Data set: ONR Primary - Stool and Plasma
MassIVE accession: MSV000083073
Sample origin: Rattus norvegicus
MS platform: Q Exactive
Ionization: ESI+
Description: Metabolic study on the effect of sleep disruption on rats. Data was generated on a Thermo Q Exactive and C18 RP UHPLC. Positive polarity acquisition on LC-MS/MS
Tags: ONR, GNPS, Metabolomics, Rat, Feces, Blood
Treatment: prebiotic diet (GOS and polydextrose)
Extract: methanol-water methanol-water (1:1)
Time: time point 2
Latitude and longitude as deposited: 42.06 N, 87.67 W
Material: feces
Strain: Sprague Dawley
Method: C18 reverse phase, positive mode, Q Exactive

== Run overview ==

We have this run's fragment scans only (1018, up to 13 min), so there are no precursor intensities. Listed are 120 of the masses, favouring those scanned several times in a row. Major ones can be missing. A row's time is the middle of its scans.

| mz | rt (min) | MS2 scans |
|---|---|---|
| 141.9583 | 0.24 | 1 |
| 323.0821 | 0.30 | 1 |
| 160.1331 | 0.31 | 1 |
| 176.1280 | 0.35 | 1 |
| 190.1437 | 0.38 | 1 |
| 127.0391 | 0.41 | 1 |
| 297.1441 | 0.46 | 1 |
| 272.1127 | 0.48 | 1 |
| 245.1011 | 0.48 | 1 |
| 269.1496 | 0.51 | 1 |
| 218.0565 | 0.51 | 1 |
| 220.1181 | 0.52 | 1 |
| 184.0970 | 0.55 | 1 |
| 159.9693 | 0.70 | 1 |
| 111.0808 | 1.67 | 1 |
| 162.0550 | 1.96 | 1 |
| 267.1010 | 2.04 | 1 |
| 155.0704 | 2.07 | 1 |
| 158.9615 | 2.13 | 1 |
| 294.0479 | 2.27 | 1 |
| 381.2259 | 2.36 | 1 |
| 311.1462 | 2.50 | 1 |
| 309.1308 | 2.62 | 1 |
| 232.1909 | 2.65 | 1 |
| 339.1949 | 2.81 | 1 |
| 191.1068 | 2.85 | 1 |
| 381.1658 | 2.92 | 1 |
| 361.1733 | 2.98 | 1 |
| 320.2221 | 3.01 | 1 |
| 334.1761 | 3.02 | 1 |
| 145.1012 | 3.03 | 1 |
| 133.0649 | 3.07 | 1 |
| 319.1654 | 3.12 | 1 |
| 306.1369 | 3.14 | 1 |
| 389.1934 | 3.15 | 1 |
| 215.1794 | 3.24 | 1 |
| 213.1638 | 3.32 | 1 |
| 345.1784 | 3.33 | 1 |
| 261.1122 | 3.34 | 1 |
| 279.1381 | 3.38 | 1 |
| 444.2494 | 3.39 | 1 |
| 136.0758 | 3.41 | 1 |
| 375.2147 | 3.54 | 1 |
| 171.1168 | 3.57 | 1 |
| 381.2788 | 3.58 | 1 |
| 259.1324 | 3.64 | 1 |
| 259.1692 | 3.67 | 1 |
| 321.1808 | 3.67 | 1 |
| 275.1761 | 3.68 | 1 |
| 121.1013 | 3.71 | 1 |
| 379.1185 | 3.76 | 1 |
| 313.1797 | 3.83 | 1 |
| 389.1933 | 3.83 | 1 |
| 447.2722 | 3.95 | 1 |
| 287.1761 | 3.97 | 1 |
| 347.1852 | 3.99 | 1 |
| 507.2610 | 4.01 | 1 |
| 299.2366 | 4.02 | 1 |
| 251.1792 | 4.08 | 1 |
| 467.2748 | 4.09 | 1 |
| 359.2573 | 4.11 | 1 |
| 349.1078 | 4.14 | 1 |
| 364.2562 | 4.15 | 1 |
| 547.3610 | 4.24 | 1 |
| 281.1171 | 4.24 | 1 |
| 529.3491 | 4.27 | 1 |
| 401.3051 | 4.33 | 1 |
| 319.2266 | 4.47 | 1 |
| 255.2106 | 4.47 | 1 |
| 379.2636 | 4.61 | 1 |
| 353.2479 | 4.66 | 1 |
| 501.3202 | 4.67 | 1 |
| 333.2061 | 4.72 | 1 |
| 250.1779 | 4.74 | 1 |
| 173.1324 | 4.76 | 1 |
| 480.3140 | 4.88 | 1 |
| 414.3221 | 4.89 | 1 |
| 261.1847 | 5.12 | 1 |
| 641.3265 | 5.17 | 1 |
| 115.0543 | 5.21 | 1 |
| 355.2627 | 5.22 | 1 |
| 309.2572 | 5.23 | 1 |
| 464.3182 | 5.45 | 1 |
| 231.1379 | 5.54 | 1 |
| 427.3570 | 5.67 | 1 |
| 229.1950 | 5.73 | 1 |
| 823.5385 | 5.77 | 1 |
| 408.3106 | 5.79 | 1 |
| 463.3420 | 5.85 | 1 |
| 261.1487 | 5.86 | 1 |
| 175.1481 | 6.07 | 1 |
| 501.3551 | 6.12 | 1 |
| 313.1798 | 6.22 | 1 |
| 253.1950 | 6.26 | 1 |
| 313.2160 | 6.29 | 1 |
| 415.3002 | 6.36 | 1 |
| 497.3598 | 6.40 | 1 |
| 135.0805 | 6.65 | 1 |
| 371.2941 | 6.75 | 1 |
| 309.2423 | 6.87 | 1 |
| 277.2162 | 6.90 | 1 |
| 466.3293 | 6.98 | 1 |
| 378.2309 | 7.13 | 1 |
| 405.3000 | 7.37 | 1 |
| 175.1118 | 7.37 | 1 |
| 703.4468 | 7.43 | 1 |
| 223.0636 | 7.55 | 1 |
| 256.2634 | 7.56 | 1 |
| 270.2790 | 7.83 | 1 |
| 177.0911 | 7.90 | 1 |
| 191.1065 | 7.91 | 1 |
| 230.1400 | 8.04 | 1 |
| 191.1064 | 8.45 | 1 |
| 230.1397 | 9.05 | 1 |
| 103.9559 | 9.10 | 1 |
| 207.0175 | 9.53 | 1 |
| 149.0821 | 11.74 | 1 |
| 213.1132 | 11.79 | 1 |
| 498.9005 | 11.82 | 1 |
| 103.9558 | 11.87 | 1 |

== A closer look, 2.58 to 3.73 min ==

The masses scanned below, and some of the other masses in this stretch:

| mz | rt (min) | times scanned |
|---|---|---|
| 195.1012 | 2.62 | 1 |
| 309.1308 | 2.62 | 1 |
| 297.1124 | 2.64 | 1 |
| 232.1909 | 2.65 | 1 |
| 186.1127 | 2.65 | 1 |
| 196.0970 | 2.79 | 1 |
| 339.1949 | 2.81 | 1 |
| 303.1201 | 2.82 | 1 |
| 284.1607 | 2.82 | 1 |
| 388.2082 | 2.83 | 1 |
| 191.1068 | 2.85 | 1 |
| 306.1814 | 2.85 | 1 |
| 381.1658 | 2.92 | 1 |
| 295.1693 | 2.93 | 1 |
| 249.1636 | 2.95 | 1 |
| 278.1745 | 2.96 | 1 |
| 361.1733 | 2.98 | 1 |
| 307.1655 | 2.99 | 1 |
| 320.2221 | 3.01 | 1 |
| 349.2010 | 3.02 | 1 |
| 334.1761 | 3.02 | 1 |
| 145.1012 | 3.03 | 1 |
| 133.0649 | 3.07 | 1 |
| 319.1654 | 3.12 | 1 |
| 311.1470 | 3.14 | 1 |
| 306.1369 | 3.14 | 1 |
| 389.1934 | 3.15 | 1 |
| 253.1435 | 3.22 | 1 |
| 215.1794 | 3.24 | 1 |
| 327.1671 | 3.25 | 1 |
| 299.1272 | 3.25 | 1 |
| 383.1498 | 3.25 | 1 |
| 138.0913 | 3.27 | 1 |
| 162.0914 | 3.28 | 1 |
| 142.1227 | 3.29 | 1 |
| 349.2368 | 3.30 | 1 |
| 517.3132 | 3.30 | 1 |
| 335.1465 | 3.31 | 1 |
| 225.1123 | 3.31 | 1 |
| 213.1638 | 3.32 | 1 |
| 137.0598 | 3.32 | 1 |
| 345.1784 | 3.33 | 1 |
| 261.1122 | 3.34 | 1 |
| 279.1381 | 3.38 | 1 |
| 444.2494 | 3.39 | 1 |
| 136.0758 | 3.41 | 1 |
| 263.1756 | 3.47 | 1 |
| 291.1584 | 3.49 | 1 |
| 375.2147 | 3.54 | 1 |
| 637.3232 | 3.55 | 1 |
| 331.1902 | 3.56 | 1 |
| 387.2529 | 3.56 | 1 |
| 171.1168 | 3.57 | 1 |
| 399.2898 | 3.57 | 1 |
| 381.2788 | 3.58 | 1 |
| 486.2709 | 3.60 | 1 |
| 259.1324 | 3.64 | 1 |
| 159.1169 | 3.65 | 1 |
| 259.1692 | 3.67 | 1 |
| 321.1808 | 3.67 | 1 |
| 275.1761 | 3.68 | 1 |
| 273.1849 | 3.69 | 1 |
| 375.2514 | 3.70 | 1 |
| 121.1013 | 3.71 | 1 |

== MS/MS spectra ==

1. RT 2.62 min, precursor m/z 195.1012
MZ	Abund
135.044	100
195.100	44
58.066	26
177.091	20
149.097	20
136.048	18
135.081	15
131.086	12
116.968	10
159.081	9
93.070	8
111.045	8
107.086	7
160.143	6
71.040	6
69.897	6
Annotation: Composition C11H15O3+; not identified further. (p = 1.00).
Assigned peaks:
  m/z 195.100 C11H15O3+ (precursor)
  m/z 177.091 C11H13O2+ loss of H2O
  m/z 159.081 C11H11O+ loss of 2 H2O
  m/z 149.097 C10H13O+ loss of CH2O2
  m/z 135.081 C9H11O+ loss of C2H4O2
  m/z 135.044 C8H7O2+ loss of C3H8O
  m/z 131.086 C10H11+ loss of CH2O2 + H2O
  m/z 111.045 C6H7O2+ loss of C5H8O
  m/z 107.086 C8H11+ loss of C3H4O3
  m/z 93.070 C7H9+

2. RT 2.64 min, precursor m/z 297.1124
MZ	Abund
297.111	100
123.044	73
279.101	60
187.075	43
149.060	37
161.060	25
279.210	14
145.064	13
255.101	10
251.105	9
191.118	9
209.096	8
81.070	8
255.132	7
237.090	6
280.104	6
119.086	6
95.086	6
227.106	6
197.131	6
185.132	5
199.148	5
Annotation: Composition C18H17O4+; not identified further. (p = 0.99).
Assigned peaks:
  m/z 297.111 C18H17O4+ (precursor)
  m/z 279.101 C18H15O3+ loss of H2O
  m/z 227.106 C15H15O2+ loss of C3H2O2
  m/z 209.096 C15H13O+ loss of C3H4O3
  m/z 187.075 C12H11O2+
  m/z 161.060 C10H9O2+
  m/z 149.060 C9H9O2+
  m/z 145.064 C10H9O+
  m/z 123.044 C7H7O2+
  m/z 119.086 C9H11+
  m/z 95.086 C7H11+
  m/z 81.070 C6H9+

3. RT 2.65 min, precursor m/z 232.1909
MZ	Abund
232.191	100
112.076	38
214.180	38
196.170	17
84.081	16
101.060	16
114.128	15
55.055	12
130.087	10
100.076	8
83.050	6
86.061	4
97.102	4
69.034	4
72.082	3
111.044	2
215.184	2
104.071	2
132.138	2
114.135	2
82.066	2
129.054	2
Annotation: Likely formula C12H25NO3 ([M+H]+, ion C12H26NO3+). (p = 0.98).
Assigned peaks:
  m/z 232.191 C12H26NO3+ (precursor)
  m/z 214.180 C12H24NO2+ loss of H2O
  m/z 196.170 C12H22NO+ loss of 2 H2O
  m/z 132.138 C7H18NO+
  m/z 130.087 C6H12NO2+
  m/z 114.128 C7H16N+
  m/z 112.076 C6H10NO+
  m/z 111.044 C6H7O2+
  m/z 104.071 C4H10NO2+
  m/z 101.060 C5H9O2+
  m/z 100.076 C5H10NO+
  m/z 97.102 C7H13+
  m/z 86.061 C4H8NO+
  m/z 84.081 C5H10N+
  m/z 83.050 C5H7O+
  m/z 82.066 C5H8N+
  m/z 72.082 C4H10N+
  m/z 69.034 C4H5O+
  m/z 55.055 C4H7+

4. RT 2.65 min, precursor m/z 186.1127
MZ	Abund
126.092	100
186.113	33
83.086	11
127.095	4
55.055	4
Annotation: Composition C9H16NO3+; not identified further. (p = 0.99).
Assigned peaks:
  m/z 186.113 C9H16NO3+ (precursor)
  m/z 126.092 C7H12NO+ loss of C2H4O2
  m/z 83.086 C6H11+
  m/z 55.055 C4H7+

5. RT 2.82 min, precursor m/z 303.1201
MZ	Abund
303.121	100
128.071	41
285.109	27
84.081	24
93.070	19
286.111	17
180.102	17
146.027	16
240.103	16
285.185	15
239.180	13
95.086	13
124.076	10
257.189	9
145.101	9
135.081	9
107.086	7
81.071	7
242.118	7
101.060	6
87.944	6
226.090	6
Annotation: By mass alone: 135.081 C9H11O+, 128.071 C6H10NO2+, 124.076 C7H10NO+, 107.086 C8H11+, 101.060 C5H9O2+, 95.086 C7H11+, 93.070 C7H9+, 84.081 C5H10N+, 81.071 C6H9+. Commonly read as 84.081 (lysine or pipecolate immonium), though other structures fit.

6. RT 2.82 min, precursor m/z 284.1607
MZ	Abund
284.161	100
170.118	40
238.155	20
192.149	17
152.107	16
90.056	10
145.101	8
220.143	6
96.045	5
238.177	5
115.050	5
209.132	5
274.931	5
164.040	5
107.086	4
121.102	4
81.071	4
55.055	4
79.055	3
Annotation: C13H22N3O4+ fits the precursor's mass; [M+H]+ of C13H21N3O4. Structure not assigned.
Assigned peaks:
  m/z 284.161 C13H22N3O4+ (precursor)
  m/z 238.155 C12H20N3O2+ loss of CH2O2
  m/z 192.149 C11H18N3+ loss of C2H4O4
  m/z 170.118 C9H16NO2+
  m/z 152.107 C9H14NO+
  m/z 145.101 C11H13+
  m/z 121.102 C9H13+
  m/z 115.050 C4H7N2O2+
  m/z 107.086 C8H11+
  m/z 96.045 C5H6NO+
  m/z 90.056 C3H8NO2+
  m/z 81.071 C6H9+
  m/z 79.055 C6H7+
  m/z 55.055 C4H7+

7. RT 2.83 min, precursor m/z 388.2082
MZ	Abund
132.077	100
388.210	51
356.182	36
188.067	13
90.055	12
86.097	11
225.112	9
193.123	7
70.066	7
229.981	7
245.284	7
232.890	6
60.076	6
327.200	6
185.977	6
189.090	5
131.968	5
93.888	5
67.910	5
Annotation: Ranked ion formulas (unconfirmed): C17H30N3O7+, score 0.27. Precursor loses CH4O to 356.182. By mass alone: 90.055 C3H8NO2+, 86.097 C5H12N+, 70.066 C4H8N+.

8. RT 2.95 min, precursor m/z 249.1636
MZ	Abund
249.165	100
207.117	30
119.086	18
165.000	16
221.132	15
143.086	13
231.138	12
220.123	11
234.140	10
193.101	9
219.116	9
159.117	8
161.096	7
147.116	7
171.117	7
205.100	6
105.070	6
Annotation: Composition C19H21+; not identified further. (p = 0.94).
Assigned peaks:
  m/z 249.165 C19H21+ (precursor)
  m/z 221.132 C17H17+ loss of C2H4
  m/z 207.117 C16H15+ loss of C3H6
  m/z 171.117 C13H15+ loss of C6H6
  m/z 159.117 C12H15+ loss of C7H6
  m/z 147.116 C11H15+
  m/z 143.086 C11H11+
  m/z 119.086 C9H11+
  m/z 105.070 C8H9+

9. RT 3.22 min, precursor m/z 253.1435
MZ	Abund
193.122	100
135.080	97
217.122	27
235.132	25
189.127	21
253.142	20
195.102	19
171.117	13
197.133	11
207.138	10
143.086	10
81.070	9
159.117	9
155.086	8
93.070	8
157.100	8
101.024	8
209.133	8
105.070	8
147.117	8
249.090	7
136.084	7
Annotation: Likely formula C14H20O4 ([M+H]+, ion C14H21O4+). (p = 0.81).
Structure candidates for C14H20O4 [M+H]+, most likely first:
  CC1CCC2CC(=O)OC3OC4(C)CCC1C23O4: 0.13
  not listed: 0.87
Assigned peaks:
  m/z 253.142 C14H21O4+ (precursor)
  m/z 207.138 C13H19O2+ loss of CH2O2
  m/z 195.102 C11H15O3+ loss of C3H6O
  m/z 193.122 C12H17O2+ loss of C2H4O2
  m/z 189.127 C13H17O+ loss of CH2O2 + H2O
  m/z 171.117 C13H15+
  m/z 159.117 C12H15+ loss of C2H6O4
  m/z 155.086 C12H11+
  m/z 147.117 C11H15+
  m/z 143.086 C11H11+
  m/z 135.080 C9H11O+
  m/z 105.070 C8H9+
  m/z 101.024 C4H5O3+
  m/z 93.070 C7H9+
  m/z 81.070 C6H9+

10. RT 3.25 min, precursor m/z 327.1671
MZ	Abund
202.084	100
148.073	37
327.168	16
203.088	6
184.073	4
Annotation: Tentative composition C17H24N2NaO3+. (p = 0.69).
Assigned peaks:
  m/z 327.168 C17H24N2NaO3+ (precursor)
  m/z 202.084 C10H13NNaO2+
  m/z 148.073 C7H11NNaO+

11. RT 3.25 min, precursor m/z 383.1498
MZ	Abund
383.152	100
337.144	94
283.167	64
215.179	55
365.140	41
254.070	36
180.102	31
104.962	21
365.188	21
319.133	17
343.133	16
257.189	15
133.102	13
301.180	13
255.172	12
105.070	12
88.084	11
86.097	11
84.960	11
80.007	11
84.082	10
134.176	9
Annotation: Ranked ion formulas (unconfirmed): C20H25ClN2NaO2+, score 0.13. Precursor loses H2O to 365.140, CH2O2 to 337.144. By mass alone: 133.102 C10H13+, 105.070 C8H9+, 86.097 C5H12N+, 84.082 C5H10N+.

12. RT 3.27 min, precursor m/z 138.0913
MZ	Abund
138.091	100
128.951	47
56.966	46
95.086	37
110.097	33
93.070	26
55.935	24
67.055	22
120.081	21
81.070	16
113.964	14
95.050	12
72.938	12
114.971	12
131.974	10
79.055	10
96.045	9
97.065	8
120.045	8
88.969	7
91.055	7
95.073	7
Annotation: Tentative composition C8H12NO+. (p = 0.78).
Assigned peaks:
  m/z 138.091 C8H12NO+ (precursor)
  m/z 120.081 C8H10N+ loss of H2O
  m/z 110.097 C7H12N+ loss of CO
  m/z 97.065 C6H9O+ loss of C2H3N
  m/z 96.045 C5H6NO+ loss of C3H6
  m/z 95.086 C7H11+ loss of HNCO
  m/z 95.050 C6H7O+ loss of C2H5N
  m/z 93.070 C7H9+ loss of CH3NO
  m/z 91.055 C7H7+ loss of CH5NO
  m/z 81.070 C6H9+ loss of C2H3NO
  m/z 79.055 C6H7+ loss of C2H5NO
  m/z 67.055 C5H7+ loss of C3H5NO

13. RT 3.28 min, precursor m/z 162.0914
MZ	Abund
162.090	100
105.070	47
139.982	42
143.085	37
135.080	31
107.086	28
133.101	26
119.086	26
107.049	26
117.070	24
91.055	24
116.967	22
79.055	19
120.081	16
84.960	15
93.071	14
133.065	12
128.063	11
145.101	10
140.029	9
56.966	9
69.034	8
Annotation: Composition C10H12NO+; not identified further. (p = 0.94).
Assigned peaks:
  m/z 162.090 C10H12NO+ (precursor)
  m/z 135.080 C9H11O+ loss of HCN
  m/z 133.065 C9H9O+ loss of CH3N
  m/z 128.063 C10H8+•
  m/z 120.081 C8H10N+ loss of C2H2O
  m/z 119.086 C9H11+ loss of HNCO
  m/z 117.070 C9H9+ loss of CH3NO
  m/z 107.086 C8H11+ loss of C2HNO
  m/z 107.049 C7H7O+ loss of C3H5N
  m/z 105.070 C8H9+ loss of C2H3NO
  m/z 93.071 C7H9+ loss of C3H3NO
  m/z 91.055 C7H7+ loss of C3H5NO
  m/z 79.055 C6H7+ loss of C4H5NO
  m/z 69.034 C4H5O+ loss of C6H7N

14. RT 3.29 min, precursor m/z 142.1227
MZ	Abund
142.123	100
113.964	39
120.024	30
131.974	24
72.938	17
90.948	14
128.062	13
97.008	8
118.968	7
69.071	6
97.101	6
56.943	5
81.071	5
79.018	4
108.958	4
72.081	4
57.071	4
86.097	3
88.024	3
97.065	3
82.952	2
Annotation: Composition C8H16NO+; not identified further. This ion alone may not settle the call. Some main peaks are unassigned, so the spectrum may be mixed.

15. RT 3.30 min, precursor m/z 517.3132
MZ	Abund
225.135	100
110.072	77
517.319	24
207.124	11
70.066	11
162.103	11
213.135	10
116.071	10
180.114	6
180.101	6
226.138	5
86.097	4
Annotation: Ranked ion formulas (unconfirmed): C26H41N6O5+, score 0.13. By mass alone: 162.103 C9H12N3+, 116.071 C5H10NO2+, 110.072 C5H8N3+, 70.066 C4H8N+. Commonly read as 110.072 (histidine immonium), though other structures fit.

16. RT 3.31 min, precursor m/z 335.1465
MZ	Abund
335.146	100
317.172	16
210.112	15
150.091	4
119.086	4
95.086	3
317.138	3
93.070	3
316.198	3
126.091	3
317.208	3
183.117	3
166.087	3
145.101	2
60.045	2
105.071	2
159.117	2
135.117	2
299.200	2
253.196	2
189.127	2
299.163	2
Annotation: Tentative composition C16H24NaO6+. This ion alone may not settle the call.

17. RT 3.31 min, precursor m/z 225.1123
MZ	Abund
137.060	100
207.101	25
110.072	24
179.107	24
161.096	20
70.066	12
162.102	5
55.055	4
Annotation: Precursor loses H2O to 207.101, CH2O2 to 179.107, CH2O2 + H2O to 161.096. By mass alone: 110.072 C5H8N3+, 70.066 C4H8N+. Commonly read as 110.072 (histidine immonium), though other structures fit.

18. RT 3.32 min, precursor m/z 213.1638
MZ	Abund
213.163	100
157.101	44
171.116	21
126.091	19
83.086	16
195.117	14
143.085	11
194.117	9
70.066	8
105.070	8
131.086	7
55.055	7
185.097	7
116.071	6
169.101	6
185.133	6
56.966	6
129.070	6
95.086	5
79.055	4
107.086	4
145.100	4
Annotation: Precursor loses C2H4 to 185.133, C3H6 to 171.116, C4H8 to 157.101. By mass alone: 169.101 C13H13+, 157.101 C12H13+, 143.085 C11H11+, 131.086 C10H11+, 129.070 C10H9+, 107.086 C8H11+, 105.070 C8H9+, 95.086 C7H11+, 83.086 C6H11+, 79.055 C6H7+.

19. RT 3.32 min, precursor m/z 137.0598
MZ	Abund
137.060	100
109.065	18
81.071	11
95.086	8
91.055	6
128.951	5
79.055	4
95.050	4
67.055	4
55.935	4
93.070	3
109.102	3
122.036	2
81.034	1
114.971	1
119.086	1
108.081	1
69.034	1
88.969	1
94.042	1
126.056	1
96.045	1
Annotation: Likely formula C8H8O2 ([M+H]+, ion C8H9O2+). (p = 0.78).
Assigned peaks:
  m/z 137.060 C8H9O2+ (precursor)
  m/z 122.036 C7H6O2+•
  m/z 109.065 C7H9O+ loss of CO
  m/z 95.050 C6H7O+ loss of C2H2O
  m/z 93.070 C7H9+ loss of CO2
  m/z 91.055 C7H7+ loss of CH2O2
  m/z 81.071 C6H9+ loss of C2O2
  m/z 81.034 C5H5O+ loss of C3H4O
  m/z 79.055 C6H7+ loss of C2H2O2
  m/z 69.034 C4H5O+ loss of C4H4O
  m/z 67.055 C5H7+ loss of C3H2O2

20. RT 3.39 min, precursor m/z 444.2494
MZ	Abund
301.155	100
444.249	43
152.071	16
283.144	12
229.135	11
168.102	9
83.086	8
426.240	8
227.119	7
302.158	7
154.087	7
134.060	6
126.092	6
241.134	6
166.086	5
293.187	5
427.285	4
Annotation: Likely formula C24H33N3O5 ([M+H]+, ion C24H34N3O5+). (p = 0.89). Class: Tetrapyrroles and derivatives.
Assigned peaks:
  m/z 444.249 C24H34N3O5+ (precursor)
  m/z 426.240 C24H32N3O4+ loss of H2O
  m/z 301.155 C17H21N2O3+
  m/z 293.187 C16H25N2O3+
  m/z 283.144 C17H19N2O2+
  m/z 241.134 C15H17N2O+
  m/z 229.135 C14H17N2O+
  m/z 227.119 C14H15N2O+
  m/z 168.102 C9H14NO2+
  m/z 166.086 C9H12NO2+
  m/z 154.087 C8H12NO2+
  m/z 152.071 C8H10NO2+
  m/z 134.060 C8H8NO+
  m/z 126.092 C7H12NO+
  m/z 83.086 C6H11+

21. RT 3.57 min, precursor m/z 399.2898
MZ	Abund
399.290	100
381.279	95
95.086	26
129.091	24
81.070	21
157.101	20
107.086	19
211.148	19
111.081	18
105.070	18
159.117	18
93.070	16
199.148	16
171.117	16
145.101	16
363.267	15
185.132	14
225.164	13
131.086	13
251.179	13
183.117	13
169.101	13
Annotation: Composition C26H39O3+; not identified further. (p = 0.99). Class: Steroids and steroid derivatives.
Assigned peaks:
  m/z 399.290 C26H39O3+ (precursor)
  m/z 381.279 C26H37O2+ loss of H2O
  m/z 225.164 C17H21+
  m/z 211.148 C16H19+
  m/z 199.148 C15H19+
  m/z 185.132 C14H17+
  m/z 183.117 C14H15+
  m/z 171.117 C13H15+
  m/z 169.101 C13H13+
  m/z 159.117 C12H15+
  m/z 157.101 C12H13+
  m/z 145.101 C11H13+
  m/z 131.086 C10H11+
  m/z 129.091 C7H13O2+
  m/z 111.081 C7H11O+
  m/z 107.086 C8H11+
  m/z 105.070 C8H9+
  m/z 95.086 C7H11+
  m/z 93.070 C7H9+
  m/z 81.070 C6H9+

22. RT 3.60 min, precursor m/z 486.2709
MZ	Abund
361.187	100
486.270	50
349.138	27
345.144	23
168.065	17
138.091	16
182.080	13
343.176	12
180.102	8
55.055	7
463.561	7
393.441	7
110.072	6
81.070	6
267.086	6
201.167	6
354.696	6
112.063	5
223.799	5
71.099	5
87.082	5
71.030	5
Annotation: Ranked ion formulas (unconfirmed): C25H36N5O5+, score 0.09. By mass alone: 110.072 C5H8N3+, 81.070 C6H9+.

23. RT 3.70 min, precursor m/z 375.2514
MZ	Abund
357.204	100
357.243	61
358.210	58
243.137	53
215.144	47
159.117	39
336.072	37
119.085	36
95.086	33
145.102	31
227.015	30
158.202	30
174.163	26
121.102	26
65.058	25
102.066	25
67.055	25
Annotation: Tentative composition C23H35O4+. A better scan would help confirm this.

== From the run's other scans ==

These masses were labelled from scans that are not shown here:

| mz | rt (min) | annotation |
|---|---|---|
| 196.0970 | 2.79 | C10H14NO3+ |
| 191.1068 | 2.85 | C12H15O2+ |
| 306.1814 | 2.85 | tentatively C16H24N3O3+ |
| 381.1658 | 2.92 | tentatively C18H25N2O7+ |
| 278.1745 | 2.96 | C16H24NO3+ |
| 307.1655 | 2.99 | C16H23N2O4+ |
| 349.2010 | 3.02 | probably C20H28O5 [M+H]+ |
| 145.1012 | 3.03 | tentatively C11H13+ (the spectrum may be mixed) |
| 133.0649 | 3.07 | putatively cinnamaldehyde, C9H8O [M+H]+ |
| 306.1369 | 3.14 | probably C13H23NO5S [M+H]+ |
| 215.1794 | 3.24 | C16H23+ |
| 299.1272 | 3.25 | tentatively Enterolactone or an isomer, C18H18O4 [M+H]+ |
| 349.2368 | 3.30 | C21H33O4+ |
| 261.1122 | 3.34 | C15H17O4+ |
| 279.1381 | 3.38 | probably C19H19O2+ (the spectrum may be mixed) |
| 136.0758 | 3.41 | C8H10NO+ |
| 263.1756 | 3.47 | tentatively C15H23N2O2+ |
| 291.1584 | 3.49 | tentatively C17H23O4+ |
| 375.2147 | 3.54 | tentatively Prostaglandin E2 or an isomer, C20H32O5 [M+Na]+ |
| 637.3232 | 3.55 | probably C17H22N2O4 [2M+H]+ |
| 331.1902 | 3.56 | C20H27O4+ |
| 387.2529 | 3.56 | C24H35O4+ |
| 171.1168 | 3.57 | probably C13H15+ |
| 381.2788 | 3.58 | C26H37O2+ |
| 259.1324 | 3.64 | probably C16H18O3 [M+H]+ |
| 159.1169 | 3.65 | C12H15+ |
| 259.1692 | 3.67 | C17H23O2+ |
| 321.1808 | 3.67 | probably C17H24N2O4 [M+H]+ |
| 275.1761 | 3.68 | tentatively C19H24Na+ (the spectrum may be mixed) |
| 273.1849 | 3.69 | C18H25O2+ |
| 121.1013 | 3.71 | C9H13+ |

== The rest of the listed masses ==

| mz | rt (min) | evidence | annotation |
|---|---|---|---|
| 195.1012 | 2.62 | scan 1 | C11H15O3+ |
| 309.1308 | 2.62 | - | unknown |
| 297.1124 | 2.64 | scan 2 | C18H17O4+ |
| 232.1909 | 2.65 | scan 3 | probably C12H25NO3 [M+H]+ |
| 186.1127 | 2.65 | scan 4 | C9H16NO3+ |
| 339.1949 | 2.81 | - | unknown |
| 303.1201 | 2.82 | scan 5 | unknown |
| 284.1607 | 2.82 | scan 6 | probably C13H21N3O4 [M+H]+ |
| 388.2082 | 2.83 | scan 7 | unknown |
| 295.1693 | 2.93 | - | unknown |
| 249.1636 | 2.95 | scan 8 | C19H21+ |
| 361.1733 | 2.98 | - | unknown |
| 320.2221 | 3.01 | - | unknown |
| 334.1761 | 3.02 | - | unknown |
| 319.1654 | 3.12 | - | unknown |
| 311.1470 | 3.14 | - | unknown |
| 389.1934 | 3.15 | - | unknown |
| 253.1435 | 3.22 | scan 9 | probably C14H20O4 [M+H]+ |
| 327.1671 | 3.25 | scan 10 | tentatively C17H24N2NaO3+ |
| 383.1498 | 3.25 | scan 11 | unknown |
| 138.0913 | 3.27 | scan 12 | tentatively C8H12NO+ |
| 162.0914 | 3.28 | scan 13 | C10H12NO+ |
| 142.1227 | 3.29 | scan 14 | probably C8H16NO+ (the spectrum may be mixed) |
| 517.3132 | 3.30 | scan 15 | unknown |
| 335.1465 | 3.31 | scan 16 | tentatively C16H24NaO6+ |
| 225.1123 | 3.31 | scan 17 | unknown |
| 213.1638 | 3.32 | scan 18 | unknown |
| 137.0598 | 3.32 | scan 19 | probably C8H8O2 [M+H]+ |
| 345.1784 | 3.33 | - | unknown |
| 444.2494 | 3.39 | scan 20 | probably C24H33N3O5 [M+H]+ |
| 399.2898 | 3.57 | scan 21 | C26H39O3+ |
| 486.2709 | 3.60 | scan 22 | unknown |
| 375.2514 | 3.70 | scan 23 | tentatively C23H35O4+ |